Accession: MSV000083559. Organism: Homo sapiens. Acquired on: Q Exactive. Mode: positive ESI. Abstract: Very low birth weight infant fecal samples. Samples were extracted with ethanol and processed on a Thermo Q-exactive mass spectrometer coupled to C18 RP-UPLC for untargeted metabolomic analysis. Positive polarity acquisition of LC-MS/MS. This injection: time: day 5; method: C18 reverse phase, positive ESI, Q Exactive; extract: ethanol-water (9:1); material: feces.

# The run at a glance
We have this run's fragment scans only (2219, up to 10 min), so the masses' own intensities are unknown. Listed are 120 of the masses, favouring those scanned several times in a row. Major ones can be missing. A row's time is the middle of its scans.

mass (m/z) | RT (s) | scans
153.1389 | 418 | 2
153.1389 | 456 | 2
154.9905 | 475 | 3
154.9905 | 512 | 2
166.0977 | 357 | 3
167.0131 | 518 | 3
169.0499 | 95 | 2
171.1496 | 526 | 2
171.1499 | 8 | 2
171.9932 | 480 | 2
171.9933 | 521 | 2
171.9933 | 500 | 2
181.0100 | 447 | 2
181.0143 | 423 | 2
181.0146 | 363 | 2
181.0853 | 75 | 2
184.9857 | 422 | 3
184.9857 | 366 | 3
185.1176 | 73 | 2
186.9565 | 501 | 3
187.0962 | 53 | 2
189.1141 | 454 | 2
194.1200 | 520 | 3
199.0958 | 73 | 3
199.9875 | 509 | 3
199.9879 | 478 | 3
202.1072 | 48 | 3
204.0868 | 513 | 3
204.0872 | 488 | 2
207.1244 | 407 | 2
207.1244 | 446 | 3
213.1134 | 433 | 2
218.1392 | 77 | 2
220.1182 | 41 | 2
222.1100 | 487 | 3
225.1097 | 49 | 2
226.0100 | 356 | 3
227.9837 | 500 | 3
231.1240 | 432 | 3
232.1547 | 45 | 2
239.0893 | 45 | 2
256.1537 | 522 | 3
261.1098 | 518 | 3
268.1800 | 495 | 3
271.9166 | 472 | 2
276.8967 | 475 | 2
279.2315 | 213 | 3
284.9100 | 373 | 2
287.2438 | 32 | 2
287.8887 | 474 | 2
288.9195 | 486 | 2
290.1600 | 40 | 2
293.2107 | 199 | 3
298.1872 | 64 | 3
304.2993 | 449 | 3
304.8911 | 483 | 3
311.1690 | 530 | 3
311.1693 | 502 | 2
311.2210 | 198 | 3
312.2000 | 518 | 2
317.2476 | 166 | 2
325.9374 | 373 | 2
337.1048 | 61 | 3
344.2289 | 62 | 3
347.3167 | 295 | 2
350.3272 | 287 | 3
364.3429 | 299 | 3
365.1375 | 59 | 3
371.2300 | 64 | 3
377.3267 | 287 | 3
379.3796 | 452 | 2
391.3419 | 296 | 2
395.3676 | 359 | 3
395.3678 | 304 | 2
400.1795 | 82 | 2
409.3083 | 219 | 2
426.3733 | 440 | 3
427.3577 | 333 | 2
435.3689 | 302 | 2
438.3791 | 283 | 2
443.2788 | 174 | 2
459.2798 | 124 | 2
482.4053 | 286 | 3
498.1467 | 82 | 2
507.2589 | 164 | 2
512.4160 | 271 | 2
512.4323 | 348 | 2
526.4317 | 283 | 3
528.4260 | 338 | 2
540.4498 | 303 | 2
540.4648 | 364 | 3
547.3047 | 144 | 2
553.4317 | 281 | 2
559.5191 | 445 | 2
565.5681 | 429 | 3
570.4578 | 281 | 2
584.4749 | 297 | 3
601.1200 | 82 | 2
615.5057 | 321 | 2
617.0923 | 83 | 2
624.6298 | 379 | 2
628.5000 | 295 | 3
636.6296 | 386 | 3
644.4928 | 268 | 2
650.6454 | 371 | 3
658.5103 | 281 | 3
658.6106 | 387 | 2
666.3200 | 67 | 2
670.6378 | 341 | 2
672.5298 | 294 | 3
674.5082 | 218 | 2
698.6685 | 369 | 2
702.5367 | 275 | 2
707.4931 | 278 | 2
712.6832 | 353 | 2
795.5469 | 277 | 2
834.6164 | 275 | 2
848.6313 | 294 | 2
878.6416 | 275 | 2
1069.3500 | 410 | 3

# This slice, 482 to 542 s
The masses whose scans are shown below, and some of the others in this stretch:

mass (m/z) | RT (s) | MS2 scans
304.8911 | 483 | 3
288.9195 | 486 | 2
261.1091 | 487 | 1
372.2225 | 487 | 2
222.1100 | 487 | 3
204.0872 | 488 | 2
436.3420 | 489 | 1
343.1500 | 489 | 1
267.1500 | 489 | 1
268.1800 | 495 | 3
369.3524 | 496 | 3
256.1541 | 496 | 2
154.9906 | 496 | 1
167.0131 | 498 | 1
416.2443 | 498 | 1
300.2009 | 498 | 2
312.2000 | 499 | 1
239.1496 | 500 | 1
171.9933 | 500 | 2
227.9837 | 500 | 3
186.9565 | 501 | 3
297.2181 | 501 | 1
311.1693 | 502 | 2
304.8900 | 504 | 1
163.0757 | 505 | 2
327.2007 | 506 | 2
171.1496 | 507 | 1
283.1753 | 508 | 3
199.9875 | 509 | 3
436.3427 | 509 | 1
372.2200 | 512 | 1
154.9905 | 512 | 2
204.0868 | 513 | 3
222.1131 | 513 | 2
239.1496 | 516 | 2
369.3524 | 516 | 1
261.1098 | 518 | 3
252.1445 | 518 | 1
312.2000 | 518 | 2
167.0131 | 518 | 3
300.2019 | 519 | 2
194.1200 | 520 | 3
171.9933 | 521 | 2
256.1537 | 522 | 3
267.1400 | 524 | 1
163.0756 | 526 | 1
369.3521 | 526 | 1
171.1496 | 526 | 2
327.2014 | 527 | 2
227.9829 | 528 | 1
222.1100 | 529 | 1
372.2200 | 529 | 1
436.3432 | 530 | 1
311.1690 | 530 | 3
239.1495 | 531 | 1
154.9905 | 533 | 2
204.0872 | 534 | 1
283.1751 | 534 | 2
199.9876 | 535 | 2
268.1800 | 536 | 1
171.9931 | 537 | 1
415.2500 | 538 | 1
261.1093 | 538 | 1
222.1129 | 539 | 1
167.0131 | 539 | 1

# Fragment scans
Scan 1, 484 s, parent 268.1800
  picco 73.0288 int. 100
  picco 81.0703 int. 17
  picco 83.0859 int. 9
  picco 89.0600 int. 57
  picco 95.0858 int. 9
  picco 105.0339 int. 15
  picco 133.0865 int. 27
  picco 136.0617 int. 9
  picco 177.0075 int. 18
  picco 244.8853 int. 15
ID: By mass alone: 95.0858 C7H11+, 89.0600 C4H9O2+, 83.0859 C6H11+, 81.0703 C6H9+. Often a marker: 89.0600 (polyethylene glycol unit); isomers are possible.

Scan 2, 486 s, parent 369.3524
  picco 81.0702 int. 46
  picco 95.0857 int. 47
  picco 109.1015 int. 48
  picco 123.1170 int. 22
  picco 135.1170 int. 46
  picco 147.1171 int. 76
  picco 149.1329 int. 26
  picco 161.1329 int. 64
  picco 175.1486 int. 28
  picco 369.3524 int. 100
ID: Ion formula C27H45+; adduct and structure open. (p = 1.00).
Fragment ions:
  81.0702 C6H9+
  95.0857 C7H11+
  109.1015 C8H13+
  123.1170 C9H15+
  135.1170 C10H15+
  147.1171 C11H15+
  149.1329 C11H17+
  161.1329 C12H17+
  175.1486 C13H19+
  369.3524 C27H45+ (precursor)

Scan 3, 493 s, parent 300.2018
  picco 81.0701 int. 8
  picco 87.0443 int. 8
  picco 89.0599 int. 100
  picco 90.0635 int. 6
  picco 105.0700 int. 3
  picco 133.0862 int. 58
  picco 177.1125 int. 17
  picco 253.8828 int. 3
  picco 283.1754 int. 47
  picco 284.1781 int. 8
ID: C12H26O7, seen as [M+NH4]+; assigned to Hexaethylene glycol, OCCOCCOCCOCCOCCOCCO. (p = 0.92). Class: Organooxygen compounds.
Candidates for C12H26O7 [M+NH4]+, with the chance of each:
  Hexaethylene glycol, OCCOCCOCCOCCOCCOCCO: 92%
  other: 8%
Fragment ions:
  81.0701 C6H9+
  87.0443 C4H7O2+
  89.0599 C4H9O2+ (piece *CCOCCO)
  133.0862 C6H13O3+ (piece *CCOCCOCCO)
  283.1754 C12H27O7+

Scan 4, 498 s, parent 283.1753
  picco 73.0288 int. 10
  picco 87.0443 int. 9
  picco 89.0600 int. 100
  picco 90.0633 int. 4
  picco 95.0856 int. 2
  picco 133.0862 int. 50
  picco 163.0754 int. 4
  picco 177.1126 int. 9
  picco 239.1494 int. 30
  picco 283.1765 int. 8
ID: Hexaethylene glycol, C12H26O7, [M+H]+, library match (level 2). SMILES OCCOCCOCCOCCOCCOCCO.
Fragment ions:
  87.0443 C4H7O2+
  89.0600 C4H9O2+ (piece *CCOCCO)
  133.0862 C6H13O3+ (piece *CCOCCOCCO)
  177.1126 C8H17O4+ (piece *CCOCCOCCOCCO)
  239.1494 C10H23O6+
  283.1765 C12H27O7+ (precursor)

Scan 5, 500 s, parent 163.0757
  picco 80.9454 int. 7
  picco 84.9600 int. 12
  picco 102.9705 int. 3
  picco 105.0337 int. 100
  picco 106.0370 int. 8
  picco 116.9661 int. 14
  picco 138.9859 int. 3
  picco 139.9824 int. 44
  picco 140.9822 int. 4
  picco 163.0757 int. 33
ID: Ion formula C10H11O2+; adduct and structure open. May be an in-source fragment. (p = 1.00).
Fragment ions:
  105.0337 C7H5O+
  163.0757 C10H11O2+ (precursor)

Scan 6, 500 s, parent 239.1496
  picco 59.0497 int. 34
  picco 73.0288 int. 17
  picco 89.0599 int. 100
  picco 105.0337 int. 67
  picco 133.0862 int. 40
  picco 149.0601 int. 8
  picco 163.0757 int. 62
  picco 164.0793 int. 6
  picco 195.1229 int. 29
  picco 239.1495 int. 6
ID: Ion formula C10H23O6+; adduct and structure open. (p = 0.97). Class: Organooxygen compounds. May be an in-source fragment.
Fragment ions:
  59.0497 C3H7O+
  73.0288 C3H5O2+
  89.0599 C4H9O2+
  105.0337 C7H5O+
  133.0862 C6H13O3+
  195.1229 C8H19O5+
  239.1495 C10H23O6+ (precursor)

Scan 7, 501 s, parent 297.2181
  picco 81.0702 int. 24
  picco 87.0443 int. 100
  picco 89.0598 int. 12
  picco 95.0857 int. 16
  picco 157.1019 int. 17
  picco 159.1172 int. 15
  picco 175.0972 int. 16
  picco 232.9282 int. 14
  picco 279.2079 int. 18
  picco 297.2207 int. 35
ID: C16H29N2O3+ fits the precursor's mass; [M+H]+ of C16H28N2O3. Structure not assigned.
Fragment ions:
  81.0702 C6H9+
  87.0443 C4H7O2+
  95.0857 C7H11+
  157.1019 C12H13+
  159.1172 C12H15+
  279.2079 C16H27N2O2+
  297.2207 C16H29N2O3+ (precursor)

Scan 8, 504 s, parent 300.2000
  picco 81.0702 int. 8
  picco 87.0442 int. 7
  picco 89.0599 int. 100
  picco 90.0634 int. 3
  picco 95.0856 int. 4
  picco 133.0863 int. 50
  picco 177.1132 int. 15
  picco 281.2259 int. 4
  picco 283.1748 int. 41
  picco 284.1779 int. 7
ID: C12H26O7, seen as [M+NH4]+; assigned to Hexaethylene glycol, OCCOCCOCCOCCOCCOCCO. (p = 0.91). Class: Organooxygen compounds.
Candidates for C12H26O7 [M+NH4]+, with the chance of each:
  Hexaethylene glycol, OCCOCCOCCOCCOCCOCCO: 91%
  other: 9%
Fragment ions:
  81.0702 C6H9+
  87.0442 C4H7O2+
  89.0599 C4H9O2+ (piece *CCOCCO)
  133.0863 C6H13O3+ (piece *CCOCCOCCO)
  283.1748 C12H27O7+

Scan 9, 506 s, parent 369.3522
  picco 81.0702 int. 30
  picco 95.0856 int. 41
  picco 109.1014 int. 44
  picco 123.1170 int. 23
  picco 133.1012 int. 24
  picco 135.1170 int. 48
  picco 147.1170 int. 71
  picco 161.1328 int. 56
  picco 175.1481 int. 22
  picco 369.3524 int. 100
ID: Ion formula C27H45+; adduct and structure open. (p = 1.00). Class: Steroids and steroid derivatives.
Fragment ions:
  81.0702 C6H9+
  95.0856 C7H11+
  109.1014 C8H13+
  123.1170 C9H15+
  133.1012 C10H13+
  135.1170 C10H15+
  147.1170 C11H15+
  161.1328 C12H17+
  175.1481 C13H19+
  369.3524 C27H45+ (precursor)

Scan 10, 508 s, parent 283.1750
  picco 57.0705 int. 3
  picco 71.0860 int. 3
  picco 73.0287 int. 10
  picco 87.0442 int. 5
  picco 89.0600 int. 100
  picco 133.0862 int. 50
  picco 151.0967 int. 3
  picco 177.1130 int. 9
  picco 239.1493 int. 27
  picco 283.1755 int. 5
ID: [M+H]+, C12H26O7, OCCOCCOCCOCCOCCOCCO, Hexaethylene glycol [level 2]. (Organic oxygen compounds / Organooxygen compounds).
Fragment ions:
  87.0442 C4H7O2+
  89.0600 C4H9O2+ (piece *CCOCCO)
  133.0862 C6H13O3+ (piece *CCOCCOCCO)
  151.0967 C6H15O4+ (piece *OCCOCCOCCO)
  177.1130 C8H17O4+ (piece *CCOCCOCCOCCO)
  239.1493 C10H23O6+
  283.1755 C12H27O7+ (precursor)

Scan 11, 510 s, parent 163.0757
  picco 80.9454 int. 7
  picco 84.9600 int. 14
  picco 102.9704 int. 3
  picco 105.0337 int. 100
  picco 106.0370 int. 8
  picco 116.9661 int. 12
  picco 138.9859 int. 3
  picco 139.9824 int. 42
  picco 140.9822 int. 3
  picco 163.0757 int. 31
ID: Ion formula C10H11O2+; adduct and structure open. May be an in-source fragment. (p = 1.00).
Fragment ions:
  105.0337 C7H5O+
  163.0757 C10H11O2+ (precursor)

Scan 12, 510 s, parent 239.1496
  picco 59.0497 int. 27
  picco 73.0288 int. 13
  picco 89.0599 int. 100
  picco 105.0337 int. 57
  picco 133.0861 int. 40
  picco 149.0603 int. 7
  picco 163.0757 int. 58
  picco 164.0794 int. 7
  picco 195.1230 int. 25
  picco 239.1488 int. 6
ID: Ion formula C10H23O6+; adduct and structure open. May be an in-source fragment. (p = 0.97).
Fragment ions:
  59.0497 C3H7O+
  73.0288 C3H5O2+
  89.0599 C4H9O2+
  105.0337 C7H5O+
  133.0861 C6H13O3+
  195.1230 C8H19O5+
  239.1488 C10H23O6+ (precursor)

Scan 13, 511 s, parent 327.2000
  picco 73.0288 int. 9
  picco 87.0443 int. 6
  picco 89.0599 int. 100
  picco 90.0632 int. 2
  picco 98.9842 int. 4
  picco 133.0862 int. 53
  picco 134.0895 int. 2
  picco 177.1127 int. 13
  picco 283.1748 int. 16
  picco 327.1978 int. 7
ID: Ion formula C14H31O8+; adduct and structure open. (p = 1.00). Class: Organooxygen compounds.
Fragment ions:
  73.0288 C3H5O2+
  87.0443 C4H7O2+
  89.0599 C4H9O2+
  133.0862 C6H13O3+
  177.1127 C8H17O4+
  283.1748 C12H27O7+

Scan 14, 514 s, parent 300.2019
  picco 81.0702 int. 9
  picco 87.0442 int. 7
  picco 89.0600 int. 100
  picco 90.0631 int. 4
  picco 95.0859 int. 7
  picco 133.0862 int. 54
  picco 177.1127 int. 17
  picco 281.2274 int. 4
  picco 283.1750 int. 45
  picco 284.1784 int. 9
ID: C12H26O7, seen as [M+NH4]+; assigned to Hexaethylene glycol, OCCOCCOCCOCCOCCOCCO. (p = 0.92). Class: Organooxygen compounds.
Candidates for C12H26O7 [M+NH4]+, with the chance of each:
  Hexaethylene glycol, OCCOCCOCCOCCOCCOCCO: 92%
  other: 8%
Fragment ions:
  81.0702 C6H9+
  87.0442 C4H7O2+
  89.0600 C4H9O2+ (piece *CCOCCO)
  95.0859 C7H11+
  133.0862 C6H13O3+ (piece *CCOCCOCCO)
  283.1750 C12H27O7+

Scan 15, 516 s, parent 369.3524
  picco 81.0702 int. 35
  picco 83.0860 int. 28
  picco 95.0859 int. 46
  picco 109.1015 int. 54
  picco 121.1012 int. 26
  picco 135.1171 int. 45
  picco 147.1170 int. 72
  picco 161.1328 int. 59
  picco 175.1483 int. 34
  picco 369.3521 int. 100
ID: Ion formula C27H45+; adduct and structure open. (p = 1.00). Class: Steroids and steroid derivatives.
Fragment ions:
  81.0702 C6H9+
  83.0860 C6H11+
  95.0859 C7H11+
  109.1015 C8H13+
  121.1012 C9H13+
  135.1171 C10H15+
  147.1170 C11H15+
  161.1328 C12H17+
  175.1483 C13H19+
  369.3521 C27H45+ (precursor)

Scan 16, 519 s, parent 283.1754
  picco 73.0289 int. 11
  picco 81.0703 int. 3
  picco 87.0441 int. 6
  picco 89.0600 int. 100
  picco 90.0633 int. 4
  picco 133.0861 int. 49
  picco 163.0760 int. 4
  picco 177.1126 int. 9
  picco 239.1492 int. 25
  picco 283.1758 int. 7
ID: Neutral formula C12H26O7 ([M+H]+); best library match Hexaethylene glycol, SMILES OCCOCCOCCOCCOCCOCCO. Class: Organic oxygen compounds > Organooxygen compounds.
Fragment ions:
  87.0441 C4H7O2+
  89.0600 C4H9O2+ (piece *CCOCCO)
  133.0861 C6H13O3+ (piece *CCOCCOCCO)
  177.1126 C8H17O4+ (piece *CCOCCOCCOCCO)
  239.1492 C10H23O6+
  283.1758 C12H27O7+ (precursor)

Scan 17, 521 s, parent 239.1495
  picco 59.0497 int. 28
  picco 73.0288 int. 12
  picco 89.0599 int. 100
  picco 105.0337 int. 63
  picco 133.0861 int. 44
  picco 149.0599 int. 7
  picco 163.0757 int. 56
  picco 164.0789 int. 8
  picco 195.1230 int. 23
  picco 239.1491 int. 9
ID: Ion formula C10H23O6+; adduct and structure open. (p = 0.97). Class: Organooxygen compounds. May be an in-source fragment.
Fragment ions:
  59.0497 C3H7O+
  73.0288 C3H5O2+
  89.0599 C4H9O2+
  105.0337 C7H5O+
  133.0861 C6H13O3+
  195.1230 C8H19O5+
  239.1491 C10H23O6+ (precursor)

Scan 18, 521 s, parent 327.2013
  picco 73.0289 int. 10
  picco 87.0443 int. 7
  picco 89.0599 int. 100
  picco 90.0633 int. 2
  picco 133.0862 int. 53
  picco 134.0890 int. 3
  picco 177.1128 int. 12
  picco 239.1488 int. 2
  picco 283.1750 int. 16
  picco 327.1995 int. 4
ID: heptaethylene glycol, OCCOCCOCCOCCOCCOCCOCCO or a close isomer (C14H30O8, [M+H]+). (p = 0.96).
Candidates for C14H30O8 [M+H]+, with the chance of each:
  heptaethylene glycol, OCCOCCOCCOCCOCCOCCOCCO: 50%
  other: 50%
Fragment ions:
  73.0289 C3H5O2+
  87.0443 C4H7O2+
  89.0599 C4H9O2+
  133.0862 C6H13O3+
  177.1128 C8H17O4+
  283.1750 C12H27O7+
  327.1995 C14H31O8+ (precursor)

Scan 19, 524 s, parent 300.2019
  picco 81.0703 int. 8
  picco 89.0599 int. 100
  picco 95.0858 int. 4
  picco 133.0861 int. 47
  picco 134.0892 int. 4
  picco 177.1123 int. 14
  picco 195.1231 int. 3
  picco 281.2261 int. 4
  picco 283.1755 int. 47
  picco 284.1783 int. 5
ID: C12H26O7, seen as [M+NH4]+; assigned to Hexaethylene glycol, OCCOCCOCCOCCOCCOCCO. (p = 0.92). Class: Organooxygen compounds.
Candidates for C12H26O7 [M+NH4]+, with the chance of each:
  Hexaethylene glycol, OCCOCCOCCOCCOCCOCCO: 92%
  other: 8%
Fragment ions:
  81.0703 C6H9+
  89.0599 C4H9O2+ (piece *CCOCCO)
  95.0858 C7H11+
  133.0861 C6H13O3+ (piece *CCOCCOCCO)
  283.1755 C12H27O7+

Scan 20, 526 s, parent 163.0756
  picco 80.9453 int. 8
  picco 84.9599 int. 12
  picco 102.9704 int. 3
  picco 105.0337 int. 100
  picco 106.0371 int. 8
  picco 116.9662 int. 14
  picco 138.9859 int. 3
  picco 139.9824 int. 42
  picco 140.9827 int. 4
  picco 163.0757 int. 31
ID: Ion formula C10H11O2+; adduct and structure open. (p = 1.00).
Fragment ions:
  105.0337 C7H5O+
  163.0757 C10H11O2+ (precursor)

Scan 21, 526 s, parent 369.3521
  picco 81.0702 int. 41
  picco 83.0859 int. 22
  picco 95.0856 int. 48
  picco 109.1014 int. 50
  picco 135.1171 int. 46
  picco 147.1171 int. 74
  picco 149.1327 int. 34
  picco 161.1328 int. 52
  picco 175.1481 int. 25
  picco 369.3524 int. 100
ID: Ion formula C27H45+; adduct and structure open. (p = 1.00). Class: Steroids and steroid derivatives.
Fragment ions:
  81.0702 C6H9+
  83.0859 C6H11+
  95.0856 C7H11+
  109.1014 C8H13+
  135.1171 C10H15+
  147.1171 C11H15+
  149.1327 C11H17+
  161.1328 C12H17+
  175.1481 C13H19+
  369.3524 C27H45+ (precursor)

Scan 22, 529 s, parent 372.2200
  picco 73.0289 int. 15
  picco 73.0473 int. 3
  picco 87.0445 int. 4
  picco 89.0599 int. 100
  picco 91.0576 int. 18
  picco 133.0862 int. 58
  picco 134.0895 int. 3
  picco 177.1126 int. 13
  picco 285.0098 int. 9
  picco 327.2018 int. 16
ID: Likely formula C15H30O9 ([M+NH4]+, ion C15H34NO9+). (p = 0.97).
Candidates for C15H30O9 [M+NH4]+, with the chance of each:
  O=COCCOCCOCCOCCOCCOCCOCCO (in silico): 22%
  O=C(O)CCOCCOCCOCCOCCOCCOCCO: 5%
  other: 73%
Fragment ions:
  73.0289 C3H5O2+
  87.0445 C4H7O2+
  89.0599 C4H9O2+
  133.0862 C6H13O3+
  177.1126 C8H17O4+
  327.2018 C14H31O8+

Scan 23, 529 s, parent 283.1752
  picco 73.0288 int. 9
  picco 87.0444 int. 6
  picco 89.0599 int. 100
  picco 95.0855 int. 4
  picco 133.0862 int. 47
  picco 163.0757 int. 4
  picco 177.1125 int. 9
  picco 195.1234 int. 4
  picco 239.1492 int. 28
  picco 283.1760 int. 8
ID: Level 2: Hexaethylene glycol | C12H26O7 | [M+H]+ | OCCOCCOCCOCCOCCOCCO.
Fragment ions:
  87.0444 C4H7O2+
  89.0599 C4H9O2+ (piece *CCOCCO)
  133.0862 C6H13O3+ (piece *CCOCCOCCO)
  177.1125 C8H17O4+ (piece *CCOCCOCCOCCO)
  195.1234 C8H19O5+ (piece *OCCOCCOCCOCCO)
  239.1492 C10H23O6+
  283.1760 C12H27O7+ (precursor)

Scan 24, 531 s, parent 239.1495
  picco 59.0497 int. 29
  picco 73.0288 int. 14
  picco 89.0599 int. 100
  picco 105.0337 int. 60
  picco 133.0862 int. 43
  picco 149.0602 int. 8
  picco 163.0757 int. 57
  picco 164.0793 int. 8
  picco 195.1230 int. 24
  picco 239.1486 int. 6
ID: Ion formula C10H23O6+; adduct and structure open. (p = 0.97). Class: Organooxygen compounds. May be an in-source fragment.
Fragment ions:
  59.0497 C3H7O+
  73.0288 C3H5O2+
  89.0599 C4H9O2+
  105.0337 C7H5O+
  133.0862 C6H13O3+
  195.1230 C8H19O5+
  239.1486 C10H23O6+ (precursor)

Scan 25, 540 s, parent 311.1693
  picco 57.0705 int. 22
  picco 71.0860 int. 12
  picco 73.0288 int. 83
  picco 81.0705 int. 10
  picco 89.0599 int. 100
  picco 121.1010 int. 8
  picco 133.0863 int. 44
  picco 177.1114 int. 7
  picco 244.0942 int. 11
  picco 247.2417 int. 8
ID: Tentatively O=COCCOCCOCCOCCOCCOCCO or a related isomer (C13H26O8, [M+H]+). (p = 0.52). Class: Carboxylic acids and derivatives.
Candidates for C13H26O8 [M+H]+, with the chance of each:
  O=COCCOCCOCCOCCOCCOCCO: 48%
  O=C(O)CCOCCOCCOCCOCCOCCO: 3%
  other: 49%
Fragment ions:
  57.0705 C4H9+
  71.0860 C5H11+
  73.0288 C3H5O2+
  81.0705 C6H9+
  89.0599 C4H9O2+
  121.1010 C9H13+
  133.0863 C6H13O3+
  177.1114 C8H17O4+

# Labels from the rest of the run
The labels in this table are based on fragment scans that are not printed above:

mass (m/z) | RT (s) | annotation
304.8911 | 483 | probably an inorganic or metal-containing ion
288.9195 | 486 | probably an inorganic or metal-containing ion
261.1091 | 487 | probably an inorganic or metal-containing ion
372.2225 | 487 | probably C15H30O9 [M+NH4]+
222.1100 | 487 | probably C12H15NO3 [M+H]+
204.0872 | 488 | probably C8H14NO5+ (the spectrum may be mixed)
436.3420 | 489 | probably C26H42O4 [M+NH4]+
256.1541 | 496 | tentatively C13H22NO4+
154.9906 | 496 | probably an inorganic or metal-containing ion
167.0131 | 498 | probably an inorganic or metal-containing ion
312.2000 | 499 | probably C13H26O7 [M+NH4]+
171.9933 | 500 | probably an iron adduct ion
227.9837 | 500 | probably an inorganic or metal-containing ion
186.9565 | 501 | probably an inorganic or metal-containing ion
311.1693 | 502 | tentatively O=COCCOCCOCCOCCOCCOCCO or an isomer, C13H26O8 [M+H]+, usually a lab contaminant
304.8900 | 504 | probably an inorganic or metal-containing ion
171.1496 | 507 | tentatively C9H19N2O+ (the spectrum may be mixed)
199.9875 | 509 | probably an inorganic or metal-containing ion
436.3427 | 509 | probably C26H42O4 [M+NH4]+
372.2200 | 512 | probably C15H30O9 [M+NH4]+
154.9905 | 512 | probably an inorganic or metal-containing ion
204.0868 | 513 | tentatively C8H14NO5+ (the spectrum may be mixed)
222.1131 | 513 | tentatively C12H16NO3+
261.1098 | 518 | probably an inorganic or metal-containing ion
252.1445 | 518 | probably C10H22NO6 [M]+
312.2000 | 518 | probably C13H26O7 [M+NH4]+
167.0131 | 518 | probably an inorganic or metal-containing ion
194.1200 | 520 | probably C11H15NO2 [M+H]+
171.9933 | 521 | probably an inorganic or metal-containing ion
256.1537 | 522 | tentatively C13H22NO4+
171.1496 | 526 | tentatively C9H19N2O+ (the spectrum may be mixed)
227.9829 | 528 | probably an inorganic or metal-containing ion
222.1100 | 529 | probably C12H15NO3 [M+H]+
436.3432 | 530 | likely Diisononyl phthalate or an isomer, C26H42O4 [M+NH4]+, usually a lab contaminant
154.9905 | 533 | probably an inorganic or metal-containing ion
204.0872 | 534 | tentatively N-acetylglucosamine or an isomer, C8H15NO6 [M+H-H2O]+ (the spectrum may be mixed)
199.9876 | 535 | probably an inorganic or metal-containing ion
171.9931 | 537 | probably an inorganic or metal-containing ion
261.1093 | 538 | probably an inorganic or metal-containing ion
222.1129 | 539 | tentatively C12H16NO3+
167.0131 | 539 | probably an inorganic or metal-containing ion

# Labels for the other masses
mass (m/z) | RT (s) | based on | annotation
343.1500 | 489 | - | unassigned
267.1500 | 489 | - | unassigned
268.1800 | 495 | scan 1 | unassigned
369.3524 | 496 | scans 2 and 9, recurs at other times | C27H45+ (perhaps background, or a peak's tail)
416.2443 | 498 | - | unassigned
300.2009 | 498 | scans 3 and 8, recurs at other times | Hexaethylene glycol, C12H26O7 [M+NH4]+, usually a lab contaminant (perhaps background, or a peak's tail)
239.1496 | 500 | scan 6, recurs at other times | C10H23O6+ (perhaps background, or a peak's tail)
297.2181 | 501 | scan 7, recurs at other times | probably C16H28N2O3 [M+H]+ (perhaps background, or a peak's tail)
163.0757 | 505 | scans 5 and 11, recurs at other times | C10H11O2+ (perhaps background, or a peak's tail)
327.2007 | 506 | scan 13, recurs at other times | C14H31O8+ (perhaps background, or a peak's tail)
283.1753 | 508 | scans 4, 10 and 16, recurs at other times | putatively Hexaethylene glycol, C12H26O7 [M+H]+, usually a lab contaminant (perhaps background, or a peak's tail)
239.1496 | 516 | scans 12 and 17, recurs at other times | C10H23O6+ (perhaps background, or a peak's tail)
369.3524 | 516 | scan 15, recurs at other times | C27H45+ (perhaps background, or a peak's tail)
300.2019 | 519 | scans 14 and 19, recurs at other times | Hexaethylene glycol, C12H26O7 [M+NH4]+, usually a lab contaminant (perhaps background, or a peak's tail)
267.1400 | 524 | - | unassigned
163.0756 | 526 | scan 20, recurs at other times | C10H11O2+ (perhaps background, or a peak's tail)
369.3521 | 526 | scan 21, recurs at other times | C27H45+ (perhaps background, or a peak's tail)
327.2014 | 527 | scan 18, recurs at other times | heptaethylene glycol or an isomer, C14H30O8 [M+H]+, usually a lab contaminant (perhaps background, or a peak's tail)
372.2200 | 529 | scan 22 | probably C15H30O9 [M+NH4]+
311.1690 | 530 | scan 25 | tentatively O=COCCOCCOCCOCCOCCOCCO or an isomer, C13H26O8 [M+H]+, usually a lab contaminant
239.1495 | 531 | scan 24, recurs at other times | C10H23O6+ (perhaps background, or a peak's tail)
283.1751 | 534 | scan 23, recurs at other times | putatively Hexaethylene glycol, C12H26O7 [M+H]+, usually a lab contaminant (perhaps background, or a peak's tail)
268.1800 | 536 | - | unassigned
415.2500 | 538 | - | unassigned